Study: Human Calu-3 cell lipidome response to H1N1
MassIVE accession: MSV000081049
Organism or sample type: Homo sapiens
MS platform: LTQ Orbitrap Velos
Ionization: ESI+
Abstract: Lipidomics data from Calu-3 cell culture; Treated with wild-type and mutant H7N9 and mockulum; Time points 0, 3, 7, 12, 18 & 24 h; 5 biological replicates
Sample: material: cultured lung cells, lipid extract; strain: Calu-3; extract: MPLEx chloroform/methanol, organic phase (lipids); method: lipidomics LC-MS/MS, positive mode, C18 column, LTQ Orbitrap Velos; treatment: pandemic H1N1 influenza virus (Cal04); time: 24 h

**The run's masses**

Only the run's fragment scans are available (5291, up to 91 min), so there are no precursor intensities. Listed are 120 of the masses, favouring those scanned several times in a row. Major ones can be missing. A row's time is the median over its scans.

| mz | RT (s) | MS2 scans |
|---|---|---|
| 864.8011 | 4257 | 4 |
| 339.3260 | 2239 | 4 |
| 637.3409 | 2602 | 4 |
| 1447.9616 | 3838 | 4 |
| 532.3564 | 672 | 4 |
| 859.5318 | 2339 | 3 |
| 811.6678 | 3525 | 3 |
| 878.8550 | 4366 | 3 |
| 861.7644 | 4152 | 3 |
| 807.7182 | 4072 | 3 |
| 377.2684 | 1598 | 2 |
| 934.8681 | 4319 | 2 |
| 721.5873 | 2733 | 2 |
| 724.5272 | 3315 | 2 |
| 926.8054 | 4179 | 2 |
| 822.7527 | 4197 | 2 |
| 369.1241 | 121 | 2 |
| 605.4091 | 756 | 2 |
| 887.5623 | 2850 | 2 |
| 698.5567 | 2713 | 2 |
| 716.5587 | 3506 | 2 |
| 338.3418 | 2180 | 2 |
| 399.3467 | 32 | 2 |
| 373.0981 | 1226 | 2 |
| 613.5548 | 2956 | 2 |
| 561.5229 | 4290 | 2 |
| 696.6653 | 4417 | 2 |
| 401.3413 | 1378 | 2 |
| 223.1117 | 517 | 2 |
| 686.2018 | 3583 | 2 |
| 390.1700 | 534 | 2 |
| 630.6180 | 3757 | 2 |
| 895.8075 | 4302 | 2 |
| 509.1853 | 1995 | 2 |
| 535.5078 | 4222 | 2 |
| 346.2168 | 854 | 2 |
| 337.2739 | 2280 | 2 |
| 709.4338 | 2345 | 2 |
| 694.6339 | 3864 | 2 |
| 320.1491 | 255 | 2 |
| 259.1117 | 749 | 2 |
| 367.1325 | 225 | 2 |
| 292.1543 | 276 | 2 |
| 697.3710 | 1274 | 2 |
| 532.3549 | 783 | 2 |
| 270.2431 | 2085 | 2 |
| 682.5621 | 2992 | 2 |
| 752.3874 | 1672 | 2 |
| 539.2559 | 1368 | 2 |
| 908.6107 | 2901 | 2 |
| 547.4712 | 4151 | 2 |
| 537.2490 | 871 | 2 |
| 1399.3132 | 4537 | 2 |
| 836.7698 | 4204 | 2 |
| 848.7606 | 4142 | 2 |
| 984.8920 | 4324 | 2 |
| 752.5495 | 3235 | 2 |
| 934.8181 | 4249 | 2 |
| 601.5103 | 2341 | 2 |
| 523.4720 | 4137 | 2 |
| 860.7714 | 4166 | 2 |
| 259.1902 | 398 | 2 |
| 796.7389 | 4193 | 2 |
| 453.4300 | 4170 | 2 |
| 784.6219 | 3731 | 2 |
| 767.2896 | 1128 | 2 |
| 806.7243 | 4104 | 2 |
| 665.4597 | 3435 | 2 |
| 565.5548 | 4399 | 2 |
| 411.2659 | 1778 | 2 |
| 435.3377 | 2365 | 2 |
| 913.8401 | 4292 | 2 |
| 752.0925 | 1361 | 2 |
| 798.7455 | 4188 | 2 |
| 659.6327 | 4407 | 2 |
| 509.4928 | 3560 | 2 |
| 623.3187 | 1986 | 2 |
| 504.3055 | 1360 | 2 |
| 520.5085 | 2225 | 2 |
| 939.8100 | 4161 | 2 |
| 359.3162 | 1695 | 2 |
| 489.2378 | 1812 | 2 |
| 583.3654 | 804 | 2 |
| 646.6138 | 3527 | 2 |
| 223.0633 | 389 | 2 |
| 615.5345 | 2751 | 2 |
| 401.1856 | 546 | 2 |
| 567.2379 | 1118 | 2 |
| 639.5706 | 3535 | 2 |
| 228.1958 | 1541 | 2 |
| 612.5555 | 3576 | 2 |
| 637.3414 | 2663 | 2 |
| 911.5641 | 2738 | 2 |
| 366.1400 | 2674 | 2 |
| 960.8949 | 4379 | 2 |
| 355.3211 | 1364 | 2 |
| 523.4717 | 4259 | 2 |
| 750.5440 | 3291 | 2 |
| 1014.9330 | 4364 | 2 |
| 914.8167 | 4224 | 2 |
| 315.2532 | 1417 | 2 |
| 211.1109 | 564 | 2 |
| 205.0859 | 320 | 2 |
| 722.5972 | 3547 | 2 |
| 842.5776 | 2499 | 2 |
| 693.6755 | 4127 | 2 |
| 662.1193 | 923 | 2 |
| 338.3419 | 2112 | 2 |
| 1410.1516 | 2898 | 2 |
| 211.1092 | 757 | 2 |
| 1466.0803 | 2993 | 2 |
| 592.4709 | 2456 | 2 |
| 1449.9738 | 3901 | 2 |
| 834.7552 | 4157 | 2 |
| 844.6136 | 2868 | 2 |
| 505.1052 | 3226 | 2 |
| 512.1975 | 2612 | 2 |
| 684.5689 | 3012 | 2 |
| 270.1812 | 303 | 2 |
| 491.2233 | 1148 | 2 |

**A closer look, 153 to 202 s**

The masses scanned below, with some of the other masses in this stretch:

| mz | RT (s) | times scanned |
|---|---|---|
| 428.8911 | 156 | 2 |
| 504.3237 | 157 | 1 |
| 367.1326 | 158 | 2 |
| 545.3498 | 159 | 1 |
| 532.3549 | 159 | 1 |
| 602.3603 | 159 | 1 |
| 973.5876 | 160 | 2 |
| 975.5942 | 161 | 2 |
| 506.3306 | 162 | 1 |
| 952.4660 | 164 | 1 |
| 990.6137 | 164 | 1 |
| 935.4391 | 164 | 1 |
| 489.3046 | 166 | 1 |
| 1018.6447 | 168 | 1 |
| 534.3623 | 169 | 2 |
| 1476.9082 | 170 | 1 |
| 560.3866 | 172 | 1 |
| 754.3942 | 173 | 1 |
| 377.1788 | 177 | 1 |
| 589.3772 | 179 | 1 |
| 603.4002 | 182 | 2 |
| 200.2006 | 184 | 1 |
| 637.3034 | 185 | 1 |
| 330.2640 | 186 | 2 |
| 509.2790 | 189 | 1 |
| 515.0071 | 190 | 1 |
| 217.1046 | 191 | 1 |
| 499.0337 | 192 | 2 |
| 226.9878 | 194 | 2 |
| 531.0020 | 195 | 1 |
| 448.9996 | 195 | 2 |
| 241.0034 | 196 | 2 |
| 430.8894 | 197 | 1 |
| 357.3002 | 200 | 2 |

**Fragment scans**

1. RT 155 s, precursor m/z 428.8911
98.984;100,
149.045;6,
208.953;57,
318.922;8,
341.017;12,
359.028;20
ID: Ion formula C9H16Cl6O4P+; adduct and structure open.

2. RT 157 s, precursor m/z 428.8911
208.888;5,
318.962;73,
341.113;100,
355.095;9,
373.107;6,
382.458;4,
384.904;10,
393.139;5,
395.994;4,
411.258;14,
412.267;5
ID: Ion formula C9H16Cl6O4P+; adduct and structure open. A better scan would help confirm this.

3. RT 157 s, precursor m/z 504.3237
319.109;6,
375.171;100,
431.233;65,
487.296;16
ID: Ion formula probably C29H47NO4P+.
Assigned peaks: 319.109: C17H20O4P+; 375.171: C21H28O4P+; 431.233: C25H36O4P+; 487.296: C29H44O4P+
Chance of each structure for C29H43O4P [M+NH4]+: CC(C)(C)c1cc2c(c(C(C)(C)C)c1)OP(=O)(O)Oc1c(cc(C(C)(C)C)cc1C(C)(C)C)C2: 29%; other: 71%

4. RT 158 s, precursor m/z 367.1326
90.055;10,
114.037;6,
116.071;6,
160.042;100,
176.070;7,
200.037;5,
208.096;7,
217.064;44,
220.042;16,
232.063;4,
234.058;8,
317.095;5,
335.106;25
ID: [M+H]+ of C17H22N2O5S, probably COC(=O)C(NC(=O)Cc1ccccc1)C1NC(C(=O)O)C(C)(C)S1. Likely class: Carboxylic acids and derivatives.
Assigned peaks: 90.055: C3H8NO2+; 114.037: C5H8NS+; 116.071: C5H10NO2+; 160.042: C6H10NO2S+ (*C1NC(C(=O)O)C(C)(C)S1); 176.070: C10H10NO2+; 200.037: C8H10NO3S+; 208.096: C11H14NO3+ (*C(NC(=O)Cc1ccccc1)C(=O)OC); 220.042: C11H10NO2S+; 232.063: C9H14NO4S+ (*C(C(=O)OC)C1NC(C(=O)O)C(C)(C)S1); 234.058: C12H12NO2S+; 317.095: C16H17N2O3S+; 335.106: C16H19N2O4S+
Chance of each structure for C17H22N2O5S [M+H]+: COC(=O)C(NC(=O)Cc1ccccc1)C1NC(C(=O)O)C(C)(C)S1: 72%; other: 28%

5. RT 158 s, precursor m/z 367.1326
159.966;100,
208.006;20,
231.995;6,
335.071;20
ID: Ion formula C17H23N2O5S+; adduct and structure open. A better scan would help confirm this. Much of the strong signal is not assigned to this ion.

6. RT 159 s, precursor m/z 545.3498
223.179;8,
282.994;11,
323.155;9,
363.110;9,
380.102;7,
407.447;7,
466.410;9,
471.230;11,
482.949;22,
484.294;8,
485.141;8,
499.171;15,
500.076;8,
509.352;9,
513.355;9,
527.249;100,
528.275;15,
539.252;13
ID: Ion formula probably C31H50N2O4P+. Another ion of the same compound would help confirm this. Much of the strong signal is not assigned to this ion.

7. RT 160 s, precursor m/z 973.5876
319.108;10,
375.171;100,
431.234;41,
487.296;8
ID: Ion formula probably C58H87O8P2+.

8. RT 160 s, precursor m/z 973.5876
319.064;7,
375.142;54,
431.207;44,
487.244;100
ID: Ion formula probably C58H87O8P2+. A better scan would help confirm this.

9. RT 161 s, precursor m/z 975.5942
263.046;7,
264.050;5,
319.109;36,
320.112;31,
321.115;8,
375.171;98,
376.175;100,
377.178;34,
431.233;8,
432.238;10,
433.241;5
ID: Ion formula probably C58H87O8P2+. What was isolated is the M+2 isotope of that ion.

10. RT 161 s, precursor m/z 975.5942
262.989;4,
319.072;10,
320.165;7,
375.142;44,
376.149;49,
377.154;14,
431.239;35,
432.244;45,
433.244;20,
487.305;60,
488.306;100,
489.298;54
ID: Ion formula probably C58H87O8P2+. What was isolated is the M+2 isotope of that ion.

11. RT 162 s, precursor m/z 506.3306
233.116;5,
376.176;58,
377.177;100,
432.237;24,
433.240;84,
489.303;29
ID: Ion formula probably C29H47NO4P+. What was isolated is the M+2 isotope of that ion.

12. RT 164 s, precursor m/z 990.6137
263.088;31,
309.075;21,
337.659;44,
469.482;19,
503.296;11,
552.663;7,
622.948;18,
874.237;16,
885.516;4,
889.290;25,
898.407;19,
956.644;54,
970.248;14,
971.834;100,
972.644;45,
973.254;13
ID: Ion formula probably C58H90NO8P2+. Another ion of the same compound would help confirm this. Much of the strong signal is not assigned to this ion.

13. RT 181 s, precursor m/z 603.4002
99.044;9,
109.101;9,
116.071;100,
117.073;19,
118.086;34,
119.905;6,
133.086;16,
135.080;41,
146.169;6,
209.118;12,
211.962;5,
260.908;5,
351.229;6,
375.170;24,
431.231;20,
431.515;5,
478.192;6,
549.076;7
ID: By mass alone: 118.086 C5H12NO2+, 116.071 C5H10NO2+, 109.101 C8H13+, 99.044 C5H7O2+.

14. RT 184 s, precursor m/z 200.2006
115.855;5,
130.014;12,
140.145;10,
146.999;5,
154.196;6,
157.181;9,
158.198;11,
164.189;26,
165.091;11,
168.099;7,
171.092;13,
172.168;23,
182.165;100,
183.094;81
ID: Ion formula probably C12H26NO+. Much of the strong signal is not assigned to this ion.

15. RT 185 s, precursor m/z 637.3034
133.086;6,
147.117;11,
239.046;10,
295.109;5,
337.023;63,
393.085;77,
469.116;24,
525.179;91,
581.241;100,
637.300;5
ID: Tentatively CC(C)(C)c1ccc(OP2(=O)OCC3(CO2)COP(=O)(Oc2ccc(C(C)(C)C)cc2C(C)(C)C)OC3)c(C(C)(C)C)c1 or a related isomer (C33H50O8P2, [M+H]+). Likely class: Organic phosphoric acids and derivatives.
Assigned peaks: 147.117: C11H15+; 239.046: C11H12O4P+; 295.109: C15H20O4P+; 337.023: C11H15O8P2+; 393.085: C15H23O8P2+; 469.116: C21H27O8P2+; 525.179: C25H35O8P2+; 581.241: C29H43O8P2+; 637.300: precursor
Chance of each structure for C33H50O8P2 [M+H]+: CC(C)(C)c1ccc(OP2(=O)OCC3(CO2)COP(=O)(Oc2ccc(C(C)(C)C)cc2C(C)(C)C)OC3)c(C(C)(C)C)c1: 38%; other: 62%

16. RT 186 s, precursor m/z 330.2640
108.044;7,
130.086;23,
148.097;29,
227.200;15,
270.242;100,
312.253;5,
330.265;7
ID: Ion C18H36NO4+, likely [M+H]+ of C18H35NO4; structure open.
Assigned peaks: 108.044: C6H6NO+; 130.086: C6H12NO2+; 148.097: C6H14NO3+; 227.200: C14H27O2+; 270.242: C16H32NO2+; 312.253: C18H34NO3+; 330.265: precursor
Chance of each structure for C18H35NO4 [M+H]+: 2-[dodecanoyl(2-hydroxyethyl)amino]ethyl acetate, CCCCCCCCCCCC(=O)N(CCO)CCOC(C)=O: 37%; CCCCCCCCCCCCNC(C(=O)O)C(C)OC(C)=O: 4%; other: 59%

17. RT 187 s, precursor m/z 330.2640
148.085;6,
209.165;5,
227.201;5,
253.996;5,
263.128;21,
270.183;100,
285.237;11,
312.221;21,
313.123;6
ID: Ion formula probably C18H36NO4+.
Assigned peaks: 227.201: C14H27O2+

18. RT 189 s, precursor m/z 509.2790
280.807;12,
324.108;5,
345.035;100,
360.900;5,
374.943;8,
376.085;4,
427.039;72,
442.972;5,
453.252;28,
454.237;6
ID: Ion formula probably C29H43NaO4P+. Another ion of the same compound would help confirm this.

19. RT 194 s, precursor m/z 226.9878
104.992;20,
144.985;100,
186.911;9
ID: Likely salt cluster ion: C4H7O5Na4+.

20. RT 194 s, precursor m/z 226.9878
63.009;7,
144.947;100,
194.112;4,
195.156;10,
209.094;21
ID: Likely salt cluster ion: C4H7O5Na4+. A better scan would help confirm this.

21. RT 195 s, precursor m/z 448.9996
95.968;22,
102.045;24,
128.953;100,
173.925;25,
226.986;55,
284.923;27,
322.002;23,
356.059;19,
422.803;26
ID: Reads as inorganic or metal-containing ion.

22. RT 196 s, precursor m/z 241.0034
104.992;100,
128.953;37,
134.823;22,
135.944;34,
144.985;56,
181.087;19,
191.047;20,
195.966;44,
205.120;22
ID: Reads as inorganic or metal-containing ion.

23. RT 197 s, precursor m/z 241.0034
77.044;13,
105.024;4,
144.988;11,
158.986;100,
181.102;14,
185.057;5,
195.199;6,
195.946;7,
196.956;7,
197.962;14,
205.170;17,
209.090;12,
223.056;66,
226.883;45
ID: Reads as inorganic or metal-containing ion. A better scan would help confirm this.

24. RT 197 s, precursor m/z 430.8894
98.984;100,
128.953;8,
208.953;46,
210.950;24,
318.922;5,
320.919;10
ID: Reads as inorganic or metal-containing ion.

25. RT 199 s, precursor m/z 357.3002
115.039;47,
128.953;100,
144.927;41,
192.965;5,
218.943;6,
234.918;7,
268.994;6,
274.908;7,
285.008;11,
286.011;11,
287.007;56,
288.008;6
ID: Ion C21H41O4+, likely [M+H]+ of C21H40O4; structure open. Much of the strong signal is not assigned to this ion.

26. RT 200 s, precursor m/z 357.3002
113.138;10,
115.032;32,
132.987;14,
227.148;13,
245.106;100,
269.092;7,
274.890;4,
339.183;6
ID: Ion formula probably C21H41O4+. A better scan would help confirm this. Much of the strong signal is not assigned to this ion.

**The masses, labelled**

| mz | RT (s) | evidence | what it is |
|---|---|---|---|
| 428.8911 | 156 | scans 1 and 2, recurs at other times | probably C9H16Cl6O4P+ (perhaps background, or a peak's tail) |
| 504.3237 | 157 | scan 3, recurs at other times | tentatively C29H47NO4P+ (perhaps background, or a peak's tail) |
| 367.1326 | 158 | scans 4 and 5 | likely COC(=O)C(NC(=O)Cc1ccccc1)C1NC(C(=O)O)C(C)(C)S1, C17H22N2O5S [M+H]+ |
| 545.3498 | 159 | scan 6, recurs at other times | tentatively C31H50N2O4P+ (the spectrum may be mixed) (perhaps background, or a peak's tail) |
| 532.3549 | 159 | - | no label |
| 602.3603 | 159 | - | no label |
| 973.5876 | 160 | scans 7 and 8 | tentatively C58H87O8P2+ |
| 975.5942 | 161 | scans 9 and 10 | perhaps an isotope peak of C58H87O8P2+ |
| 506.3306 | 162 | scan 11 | perhaps an isotope peak of C29H47NO4P+ |
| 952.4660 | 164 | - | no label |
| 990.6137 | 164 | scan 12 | tentatively C58H90NO8P2+ (the spectrum may be mixed) |
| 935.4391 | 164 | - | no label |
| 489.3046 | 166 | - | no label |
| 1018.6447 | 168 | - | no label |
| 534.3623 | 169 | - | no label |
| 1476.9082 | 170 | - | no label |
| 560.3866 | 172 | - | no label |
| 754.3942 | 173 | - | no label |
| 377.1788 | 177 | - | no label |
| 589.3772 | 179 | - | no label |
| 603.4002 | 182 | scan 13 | no label |
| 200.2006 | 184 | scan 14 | tentatively C12H26NO+ (the spectrum may be mixed) |
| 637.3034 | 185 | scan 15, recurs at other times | tentatively CC(C)(C)c1ccc(OP2(=O)OCC3(CO2)COP(=O)(Oc2ccc(C(C)(C)C)cc2C(C)(C)C)OC3)c(C(C)(C)C)c1 or an isomer, C33H50O8P2 [M+H]+, usually a lab contaminant (perhaps background, or a peak's tail) |
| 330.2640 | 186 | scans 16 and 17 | probably C18H35NO4 [M+H]+ |
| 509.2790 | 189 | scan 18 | tentatively C29H43NaO4P+ |
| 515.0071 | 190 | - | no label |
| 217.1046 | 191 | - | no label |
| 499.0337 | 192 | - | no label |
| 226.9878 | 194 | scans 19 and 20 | probably a salt cluster ion |
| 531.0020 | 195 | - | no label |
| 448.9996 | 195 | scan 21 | probably an inorganic or metal-containing ion |
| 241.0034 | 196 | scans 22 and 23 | probably an inorganic or metal-containing ion |
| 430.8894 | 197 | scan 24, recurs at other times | probably an inorganic or metal-containing ion (perhaps background, or a peak's tail) |
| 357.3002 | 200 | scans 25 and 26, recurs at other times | probably C21H40O4 [M+H]+ (the spectrum may be mixed) (perhaps background, or a peak's tail) |